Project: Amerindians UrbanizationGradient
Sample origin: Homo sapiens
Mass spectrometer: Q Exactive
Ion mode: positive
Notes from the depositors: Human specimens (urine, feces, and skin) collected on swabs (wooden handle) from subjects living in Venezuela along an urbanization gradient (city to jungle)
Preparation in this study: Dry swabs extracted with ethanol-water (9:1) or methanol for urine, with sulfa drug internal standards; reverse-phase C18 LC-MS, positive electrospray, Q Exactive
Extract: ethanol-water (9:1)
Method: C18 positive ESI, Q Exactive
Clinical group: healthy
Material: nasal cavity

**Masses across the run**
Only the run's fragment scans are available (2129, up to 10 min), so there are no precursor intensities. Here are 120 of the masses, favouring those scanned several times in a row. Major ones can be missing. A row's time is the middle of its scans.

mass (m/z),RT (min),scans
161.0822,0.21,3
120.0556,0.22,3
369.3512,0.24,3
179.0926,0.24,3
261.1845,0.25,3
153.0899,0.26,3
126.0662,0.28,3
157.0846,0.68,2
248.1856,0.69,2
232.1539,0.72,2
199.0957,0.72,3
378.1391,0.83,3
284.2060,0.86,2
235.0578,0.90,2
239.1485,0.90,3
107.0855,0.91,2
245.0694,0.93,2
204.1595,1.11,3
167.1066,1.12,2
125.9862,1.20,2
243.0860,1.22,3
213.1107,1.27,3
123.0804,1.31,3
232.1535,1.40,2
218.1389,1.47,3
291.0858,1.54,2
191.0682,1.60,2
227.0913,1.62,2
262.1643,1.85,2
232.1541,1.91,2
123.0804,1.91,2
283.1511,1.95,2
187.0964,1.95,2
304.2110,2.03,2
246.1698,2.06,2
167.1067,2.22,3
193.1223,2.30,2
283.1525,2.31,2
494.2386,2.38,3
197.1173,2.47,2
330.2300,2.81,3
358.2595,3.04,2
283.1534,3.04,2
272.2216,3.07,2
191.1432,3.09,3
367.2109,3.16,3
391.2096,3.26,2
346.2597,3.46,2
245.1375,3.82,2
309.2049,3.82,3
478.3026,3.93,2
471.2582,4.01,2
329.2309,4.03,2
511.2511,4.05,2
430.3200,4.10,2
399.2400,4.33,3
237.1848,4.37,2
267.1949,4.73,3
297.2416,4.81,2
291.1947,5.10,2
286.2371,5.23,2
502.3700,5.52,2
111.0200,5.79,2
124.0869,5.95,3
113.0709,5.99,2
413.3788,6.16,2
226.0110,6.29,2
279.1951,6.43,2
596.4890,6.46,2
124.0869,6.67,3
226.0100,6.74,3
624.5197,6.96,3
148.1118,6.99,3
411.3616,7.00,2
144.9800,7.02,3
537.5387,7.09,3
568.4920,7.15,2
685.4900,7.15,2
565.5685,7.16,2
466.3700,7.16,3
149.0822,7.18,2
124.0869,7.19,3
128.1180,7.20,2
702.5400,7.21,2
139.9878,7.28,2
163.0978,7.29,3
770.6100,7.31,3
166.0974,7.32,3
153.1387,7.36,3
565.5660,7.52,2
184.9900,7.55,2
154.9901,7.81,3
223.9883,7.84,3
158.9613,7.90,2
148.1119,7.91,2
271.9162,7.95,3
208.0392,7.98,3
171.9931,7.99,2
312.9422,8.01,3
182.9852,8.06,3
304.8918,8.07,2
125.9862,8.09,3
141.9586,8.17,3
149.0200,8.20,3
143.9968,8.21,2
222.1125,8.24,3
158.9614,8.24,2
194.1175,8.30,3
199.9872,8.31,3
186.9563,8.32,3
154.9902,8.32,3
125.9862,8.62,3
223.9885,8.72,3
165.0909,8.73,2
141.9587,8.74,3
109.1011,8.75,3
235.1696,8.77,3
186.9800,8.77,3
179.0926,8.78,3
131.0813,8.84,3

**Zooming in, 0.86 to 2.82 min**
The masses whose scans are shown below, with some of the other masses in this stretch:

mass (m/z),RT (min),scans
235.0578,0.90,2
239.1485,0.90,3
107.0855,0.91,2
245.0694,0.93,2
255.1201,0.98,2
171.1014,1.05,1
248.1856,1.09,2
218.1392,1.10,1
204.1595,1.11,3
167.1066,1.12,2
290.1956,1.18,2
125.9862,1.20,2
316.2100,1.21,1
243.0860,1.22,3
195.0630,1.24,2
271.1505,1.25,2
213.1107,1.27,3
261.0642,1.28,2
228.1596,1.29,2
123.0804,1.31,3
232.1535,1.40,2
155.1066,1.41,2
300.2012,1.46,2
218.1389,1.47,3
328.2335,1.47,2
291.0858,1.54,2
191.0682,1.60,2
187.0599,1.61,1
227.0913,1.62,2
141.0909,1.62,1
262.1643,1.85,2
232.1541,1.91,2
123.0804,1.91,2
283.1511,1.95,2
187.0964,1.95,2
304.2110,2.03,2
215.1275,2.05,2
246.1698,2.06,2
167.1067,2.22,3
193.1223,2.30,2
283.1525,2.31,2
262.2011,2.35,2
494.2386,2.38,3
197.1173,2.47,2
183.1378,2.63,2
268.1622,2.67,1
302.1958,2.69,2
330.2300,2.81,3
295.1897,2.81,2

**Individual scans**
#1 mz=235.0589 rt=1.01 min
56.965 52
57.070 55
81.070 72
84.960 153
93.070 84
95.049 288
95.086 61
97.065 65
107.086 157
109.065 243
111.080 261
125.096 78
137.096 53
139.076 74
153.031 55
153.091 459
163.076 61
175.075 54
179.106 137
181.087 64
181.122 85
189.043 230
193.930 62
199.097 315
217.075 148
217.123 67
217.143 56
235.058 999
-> Ion formula probably C10H12NaO5+.

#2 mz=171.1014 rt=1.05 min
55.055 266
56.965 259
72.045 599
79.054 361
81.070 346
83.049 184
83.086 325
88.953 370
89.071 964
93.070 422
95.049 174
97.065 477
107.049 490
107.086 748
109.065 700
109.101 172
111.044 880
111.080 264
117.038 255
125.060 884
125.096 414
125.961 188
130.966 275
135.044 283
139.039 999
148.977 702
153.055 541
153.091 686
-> Likely formula C9H14O3 ([M+H]+, ion C9H15O3+). (p = 0.87).
Assigned peaks: 55.055: C4H7+ loss of C5H8O3; 79.054: C6H7+ loss of C3H8O3; 81.070: C6H9+ loss of C3H6O3; 83.049: C5H7O+ loss of C4H8O2; 83.086: C6H11+ loss of C3H4O3; 93.070: C7H9+ loss of C2H6O3; 95.049: C6H7O+ loss of C3H8O2; 97.065: C6H9O+ loss of C3H6O2; 107.049: C7H7O+; 107.086: C8H11+ loss of CH2O2 + H2O; 109.065: C7H9O+ loss of C2H6O2; 109.101: C8H13+ loss of CH2O3; 111.044: C6H7O2+ loss of C3H8O; 111.080: C7H11O+ loss of C2H4O2; 125.060: C7H9O2+ loss of C2H6O; 153.091: C9H13O2+ loss of H2O
Ranked candidates for C9H14O3 [M+H]+: 4-hydroxybut-2-enyl 2-methylbut-2-enoate, CC=C(C)C(=O)OCC=CCO, p=13%; not listed, p=87%

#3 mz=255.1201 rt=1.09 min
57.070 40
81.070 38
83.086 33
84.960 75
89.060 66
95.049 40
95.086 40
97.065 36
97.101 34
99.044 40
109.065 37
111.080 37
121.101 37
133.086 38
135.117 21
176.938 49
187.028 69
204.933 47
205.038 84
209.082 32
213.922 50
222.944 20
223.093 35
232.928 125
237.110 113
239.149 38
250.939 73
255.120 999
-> Likely formula C11H20O5 ([M+Na]+, ion C11H20NaO5+). This scan alone may not settle the call. (p = 0.75).
Assigned peaks: 57.070: C4H9+ loss of C7H11NaO5; 81.070: C6H9+ loss of C5H11NaO5; 83.086: C6H11+ loss of C5H9NaO5; 89.060: C4H9O2+ loss of C7H11NaO3; 95.049: C6H7O+; 95.086: C7H11+ loss of C4H9NaO5; 97.065: C6H9O+ loss of C5H11NaO4; 97.101: C7H13+ loss of C4H7NaO5; 99.044: C5H7O2+ loss of C6H13NaO3; 109.065: C7H9O+; 111.080: C7H11O+ loss of C4H9NaO4; 135.117: C10H15+; 223.093: C10H16NaO4+ loss of CH4O; 237.110: C11H18NaO4+ loss of H2O; 255.120: C11H20NaO5+ precursor

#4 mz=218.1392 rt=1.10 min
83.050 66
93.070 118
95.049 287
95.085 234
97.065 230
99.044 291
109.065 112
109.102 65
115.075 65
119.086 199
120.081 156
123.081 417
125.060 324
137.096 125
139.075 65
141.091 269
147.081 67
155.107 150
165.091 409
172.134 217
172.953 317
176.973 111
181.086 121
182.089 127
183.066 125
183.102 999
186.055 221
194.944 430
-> Ion formula C10H20NO4+; adduct and structure open. This scan alone may not settle the call. (p = 0.96).
Assigned peaks: 83.050: C5H7O+ loss of C5H13NO3; 93.070: C7H9+; 95.049: C6H7O+; 95.085: C7H11+ loss of C3H9NO4; 97.065: C6H9O+ loss of C4H11NO3; 99.044: C5H7O2+ loss of C5H13NO2; 109.065: C7H9O+; 109.102: C8H13+ loss of C2H7NO4; 115.075: C6H11O2+ loss of C4H9NO2; 119.086: C9H11+; 125.060: C7H9O2+; 137.096: C9H13O+; 139.075: C8H11O2+; 141.091: C8H13O2+ loss of C2H7NO2; 147.081: C10H11O+; 155.107: C9H15O2+ loss of CH5NO2; 165.091: C10H13O2+ loss of 2 H2O + NH3; 172.134: C9H18NO2+ loss of CH2O2; 183.102: C10H15O3+ loss of H2O + NH3

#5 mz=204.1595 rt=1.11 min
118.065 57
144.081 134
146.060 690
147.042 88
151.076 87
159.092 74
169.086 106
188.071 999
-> Ion formula probably C10H22NO3+. This scan alone may not settle the call. Some main peaks are unassigned, so the spectrum may be mixed.

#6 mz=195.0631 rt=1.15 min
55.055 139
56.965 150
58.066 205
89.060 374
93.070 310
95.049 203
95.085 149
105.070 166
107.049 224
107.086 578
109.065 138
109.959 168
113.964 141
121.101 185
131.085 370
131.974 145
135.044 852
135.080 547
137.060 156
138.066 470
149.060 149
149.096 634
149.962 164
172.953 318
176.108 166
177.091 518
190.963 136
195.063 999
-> Ion formula probably C8H12NaO4+. This scan alone may not settle the call.

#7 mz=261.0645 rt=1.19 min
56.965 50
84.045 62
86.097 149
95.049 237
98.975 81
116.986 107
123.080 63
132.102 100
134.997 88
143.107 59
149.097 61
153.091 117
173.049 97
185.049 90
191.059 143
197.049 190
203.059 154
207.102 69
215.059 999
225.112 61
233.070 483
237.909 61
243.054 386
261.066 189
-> Likely metal adduct ion. (p = 0.63)

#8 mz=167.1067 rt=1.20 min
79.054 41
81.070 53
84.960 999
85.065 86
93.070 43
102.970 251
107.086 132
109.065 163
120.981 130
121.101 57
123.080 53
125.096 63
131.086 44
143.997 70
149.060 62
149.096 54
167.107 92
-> Likely formula C10H14O2 ([M+H]+, ion C10H15O2+). Some main peaks are unassigned, so the spectrum may be mixed.

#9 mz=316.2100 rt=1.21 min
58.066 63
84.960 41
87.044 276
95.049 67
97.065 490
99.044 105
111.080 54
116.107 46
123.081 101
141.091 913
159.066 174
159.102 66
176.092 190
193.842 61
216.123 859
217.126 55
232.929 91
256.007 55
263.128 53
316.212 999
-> Likely formula C16H29NO5 ([M+H]+, ion C16H30NO5+). (p = 0.71).
Assigned peaks: 58.066: C3H8N+; 87.044: C4H7O2+; 95.049: C6H7O+; 97.065: C6H9O+; 99.044: C5H7O2+; 111.080: C7H11O+; 116.107: C6H14NO+; 141.091: C8H13O2+ loss of C8H17NO3; 159.066: C7H11O4+ loss of C9H19NO; 159.102: C8H15O3+ loss of C8H15NO2; 176.092: C7H14NO4+ loss of C9H16O; 216.123: C10H18NO4+ loss of C6H12O; 316.212: C16H30NO5+ precursor
Ranked candidates for C16H29NO5 [M+H]+: COC(=O)CCC(=O)OCCN1C(C)(C)CC(O)CC1(C)C, p=20%; C=C(CC(=O)OC)OOCCN1C(C)(C)CC(O)CC1(C)C, p=11%; not listed, p=69%

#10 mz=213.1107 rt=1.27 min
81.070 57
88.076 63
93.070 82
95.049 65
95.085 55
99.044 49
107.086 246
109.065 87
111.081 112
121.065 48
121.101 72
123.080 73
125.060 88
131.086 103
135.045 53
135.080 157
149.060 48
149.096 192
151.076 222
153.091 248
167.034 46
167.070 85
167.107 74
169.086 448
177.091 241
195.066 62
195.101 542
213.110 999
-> Mass differences fit H2O to 195.101. By mass alone: 121.065 C8H9O+, 111.081 C7H11O+, 109.065 C7H9O+, 107.086 C8H11+, 99.044 C5H7O2+, 95.085 C7H11+, 95.049 C6H7O+, 93.070 C7H9+, 88.076 C4H10NO+, 81.070 C6H9+. No formula scored well. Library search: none.

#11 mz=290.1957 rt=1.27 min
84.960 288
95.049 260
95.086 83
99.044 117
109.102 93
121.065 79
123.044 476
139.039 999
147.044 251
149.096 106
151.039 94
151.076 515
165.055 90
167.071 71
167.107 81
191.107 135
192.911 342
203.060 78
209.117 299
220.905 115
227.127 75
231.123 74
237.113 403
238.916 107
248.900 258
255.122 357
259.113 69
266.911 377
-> By mass alone: 109.102 C8H13+, 99.044 C5H7O2+, 95.086 C7H11+. No formula scored well. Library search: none.

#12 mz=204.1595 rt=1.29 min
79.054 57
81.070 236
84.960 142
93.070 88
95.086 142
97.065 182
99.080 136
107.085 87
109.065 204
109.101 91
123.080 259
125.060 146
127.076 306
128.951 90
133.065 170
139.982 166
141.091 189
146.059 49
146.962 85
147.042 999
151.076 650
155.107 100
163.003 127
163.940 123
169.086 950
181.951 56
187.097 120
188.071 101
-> Likely formula C10H18O3 ([M+NH4]+, ion C10H22NO3+). Some main peaks are unassigned, so the spectrum may be mixed.

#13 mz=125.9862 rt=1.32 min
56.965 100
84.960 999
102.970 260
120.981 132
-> Reads as calcium adduct ion (CaC3H4NO2+). (p = 0.65)

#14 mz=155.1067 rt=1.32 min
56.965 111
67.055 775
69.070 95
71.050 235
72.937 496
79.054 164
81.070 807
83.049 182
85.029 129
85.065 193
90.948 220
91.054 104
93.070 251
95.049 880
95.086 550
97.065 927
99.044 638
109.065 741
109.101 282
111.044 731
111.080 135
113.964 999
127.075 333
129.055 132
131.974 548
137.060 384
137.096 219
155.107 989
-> Likely formula C9H14O2 ([M+H]+, ion C9H15O2+). (p = 0.90).
Assigned peaks: 67.055: C5H7+ loss of C4H8O2; 69.070: C5H9+ loss of C4H6O2; 71.050: C4H7O+ loss of C5H8O; 79.054: C6H7+ loss of C3H8O2; 81.070: C6H9+ loss of C3H6O2; 83.049: C5H7O+ loss of C4H8O; 85.029: C4H5O2+ loss of C5H10; 85.065: C5H9O+ loss of C4H6O; 91.054: C7H7+; 93.070: C7H9+ loss of C2H6O2; 95.049: C6H7O+ loss of C3H8O; 95.086: C7H11+ loss of C2H4O2; 97.065: C6H9O+ loss of C3H6O; 99.044: C5H7O2+ loss of C4H8; 109.065: C7H9O+ loss of C2H6O; 109.101: C8H13+ loss of CH2O2; 111.044: C6H7O2+ loss of C3H8; 111.080: C7H11O+ loss of C2H4O; 127.075: C7H11O2+ loss of C2H4; 137.096: C9H13O+ loss of H2O; 155.107: C9H15O2+ precursor

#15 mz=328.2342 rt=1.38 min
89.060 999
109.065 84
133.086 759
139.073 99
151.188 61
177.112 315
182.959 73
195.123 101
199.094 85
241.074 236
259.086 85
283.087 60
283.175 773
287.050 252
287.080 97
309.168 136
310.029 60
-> [M+NH4]+ of C14H30O7; best candidate, uncertain: CCOCCOCCOCCOCCOCCOCCO. (p = 0.59). Class: Organooxygen compounds.
Assigned peaks: 89.060: C4H9O2+; 109.065: C7H9O+; 177.112: C8H17O4+; 195.123: C8H19O5+ loss of C6H15NO2; 283.175: C12H27O7+ loss of C2H7N
Ranked candidates for C14H30O7 [M+NH4]+: CCOCCOCCOCCOCCOCCOCCO, p=59%; not listed, p=41%

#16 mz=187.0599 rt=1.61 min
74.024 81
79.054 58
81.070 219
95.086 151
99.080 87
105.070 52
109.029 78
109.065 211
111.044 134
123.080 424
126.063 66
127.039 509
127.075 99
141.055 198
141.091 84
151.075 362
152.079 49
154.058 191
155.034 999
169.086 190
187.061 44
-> Likely formula C8H10O5 ([M+H]+, ion C8H11O5+). (p = 0.81).
Assigned peaks: 79.054: C6H7+ loss of C2H4O5; 81.070: C6H9+ loss of C2H2O5; 99.080: C6H11O+ loss of C2O4; 109.029: C6H5O2+ loss of C2H6O3; 109.065: C7H9O+ loss of CH2O4; 111.044: C6H7O2+ loss of C2H4O3; 127.039: C6H7O3+ loss of C2H4O2; 141.055: C7H9O3+ loss of CH2O2; 155.034: C7H7O4+ loss of CH4O; 187.061: C8H11O5+ precursor
Ranked candidates for C8H10O5 [M+H]+: methyl 2-(3-methoxy-5-oxo-2H-furan-2-yl)acetate, COC(=O)CC1OC(=O)C=C1OC, p=18%; not listed, p=82%

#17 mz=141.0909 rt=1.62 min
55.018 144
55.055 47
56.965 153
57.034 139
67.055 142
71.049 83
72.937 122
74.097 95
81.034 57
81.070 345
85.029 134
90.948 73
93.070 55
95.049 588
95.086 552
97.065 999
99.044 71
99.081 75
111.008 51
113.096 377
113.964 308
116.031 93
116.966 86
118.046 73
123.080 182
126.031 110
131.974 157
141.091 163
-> Ion formula C8H13O2+; adduct and structure open. (p = 1.00).
Assigned peaks: 55.018: C3H3O+ loss of C5H10O; 55.055: C4H7+ loss of C4H6O2; 57.034: C3H5O+ loss of C5H8O; 67.055: C5H7+ loss of C3H6O2; 71.049: C4H7O+ loss of C4H6O; 81.034: C5H5O+ loss of C3H8O; 81.070: C6H9+ loss of C2H4O2; 85.029: C4H5O2+ loss of C4H8; 93.070: C7H9+ loss of CH4O2; 95.049: C6H7O+ loss of C2H6O; 95.086: C7H11+ loss of CH2O2; 97.065: C6H9O+ loss of C2H4O; 99.044: C5H7O2+ loss of C3H6; 99.081: C6H11O+ loss of C2H2O; 113.096: C7H13O+ loss of CO; 141.091: C8H13O2+ precursor

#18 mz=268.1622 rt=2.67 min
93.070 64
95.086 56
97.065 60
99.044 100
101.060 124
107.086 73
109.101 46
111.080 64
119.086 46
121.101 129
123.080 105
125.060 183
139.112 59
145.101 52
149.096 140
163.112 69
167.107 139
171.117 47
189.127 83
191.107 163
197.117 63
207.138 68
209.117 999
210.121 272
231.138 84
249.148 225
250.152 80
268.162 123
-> Ion formula probably C15H23O4+. The selected precursor is its M+1 isotope peak. (p = 0.88)

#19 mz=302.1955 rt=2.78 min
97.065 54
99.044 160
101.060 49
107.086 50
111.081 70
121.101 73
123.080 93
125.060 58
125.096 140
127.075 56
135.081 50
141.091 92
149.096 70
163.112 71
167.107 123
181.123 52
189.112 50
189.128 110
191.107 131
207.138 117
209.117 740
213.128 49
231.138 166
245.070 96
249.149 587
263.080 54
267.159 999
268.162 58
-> Ion formula C15H28NO5+; adduct and structure open. (p = 1.00).
Assigned peaks: 97.065: C6H9O+; 99.044: C5H7O2+; 101.060: C5H9O2+; 107.086: C8H11+ loss of C7H17NO5; 111.081: C7H11O+ loss of C8H17NO4; 125.060: C7H9O2+ loss of C8H19NO3; 127.075: C7H11O2+ loss of C8H17NO3; 141.091: C8H13O2+ loss of C7H15NO3; 149.096: C10H13O+; 163.112: C11H15O+; 167.107: C10H15O2+ loss of C5H13NO3; 181.123: C11H17O2+ loss of C4H11NO3; 189.112: C9H17O4+ loss of C6H11NO; 189.128: C13H17O+; 191.107: C12H15O2+; 207.138: C13H19O2+; 209.117: C12H17O3+; 213.128: C15H17O+; 231.138: C15H19O2+; 249.149: C15H21O3+ loss of 2 H2O + NH3; 267.159: C15H23O4+ loss of H2O + NH3

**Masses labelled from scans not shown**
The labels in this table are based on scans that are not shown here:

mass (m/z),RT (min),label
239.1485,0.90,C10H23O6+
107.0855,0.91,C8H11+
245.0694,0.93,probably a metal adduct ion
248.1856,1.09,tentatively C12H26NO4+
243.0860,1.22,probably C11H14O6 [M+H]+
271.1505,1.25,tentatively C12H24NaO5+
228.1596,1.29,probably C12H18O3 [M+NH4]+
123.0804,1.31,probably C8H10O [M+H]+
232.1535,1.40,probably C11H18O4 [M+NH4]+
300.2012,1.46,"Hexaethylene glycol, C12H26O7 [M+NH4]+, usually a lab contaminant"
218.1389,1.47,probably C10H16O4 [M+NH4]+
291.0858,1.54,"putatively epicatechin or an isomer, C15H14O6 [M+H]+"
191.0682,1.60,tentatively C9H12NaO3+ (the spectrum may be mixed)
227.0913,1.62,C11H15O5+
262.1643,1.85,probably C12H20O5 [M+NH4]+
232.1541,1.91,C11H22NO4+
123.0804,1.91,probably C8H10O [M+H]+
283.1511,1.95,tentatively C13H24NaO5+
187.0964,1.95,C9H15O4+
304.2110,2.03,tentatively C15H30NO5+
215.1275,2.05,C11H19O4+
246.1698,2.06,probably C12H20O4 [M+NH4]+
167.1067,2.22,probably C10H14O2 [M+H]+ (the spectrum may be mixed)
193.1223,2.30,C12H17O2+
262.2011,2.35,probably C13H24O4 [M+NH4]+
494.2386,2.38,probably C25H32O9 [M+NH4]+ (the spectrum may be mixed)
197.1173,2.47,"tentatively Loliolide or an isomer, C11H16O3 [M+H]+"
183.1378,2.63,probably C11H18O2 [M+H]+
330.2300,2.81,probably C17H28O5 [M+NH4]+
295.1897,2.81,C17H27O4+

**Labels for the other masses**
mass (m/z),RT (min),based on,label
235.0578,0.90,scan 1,tentatively C10H12NaO5+
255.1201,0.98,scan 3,probably C11H20O5 [M+Na]+
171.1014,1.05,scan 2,probably C9H14O3 [M+H]+
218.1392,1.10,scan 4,probably C10H20NO4+
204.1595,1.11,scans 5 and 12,probably C10H18O3 [M+NH4]+ (the spectrum may be mixed)
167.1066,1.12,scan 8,probably C10H14O2 [M+H]+ (the spectrum may be mixed)
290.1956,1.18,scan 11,no label
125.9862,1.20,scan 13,probably a calcium adduct ion
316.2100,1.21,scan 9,probably C16H29NO5 [M+H]+
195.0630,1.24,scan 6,tentatively C8H12NaO4+
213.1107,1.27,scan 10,no label
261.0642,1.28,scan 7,probably a metal adduct ion
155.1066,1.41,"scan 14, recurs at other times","probably C9H14O2 [M+H]+ (perhaps background, or a peak's tail)"
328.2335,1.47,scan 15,"tentatively CCOCCOCCOCCOCCOCCOCCO, C14H30O7 [M+NH4]+, usually a lab contaminant"
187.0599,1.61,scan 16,probably C8H10O5 [M+H]+
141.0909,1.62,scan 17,C8H13O2+
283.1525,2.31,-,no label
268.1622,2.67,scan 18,perhaps an isotope peak of C15H23O4+
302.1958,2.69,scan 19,C15H28NO5+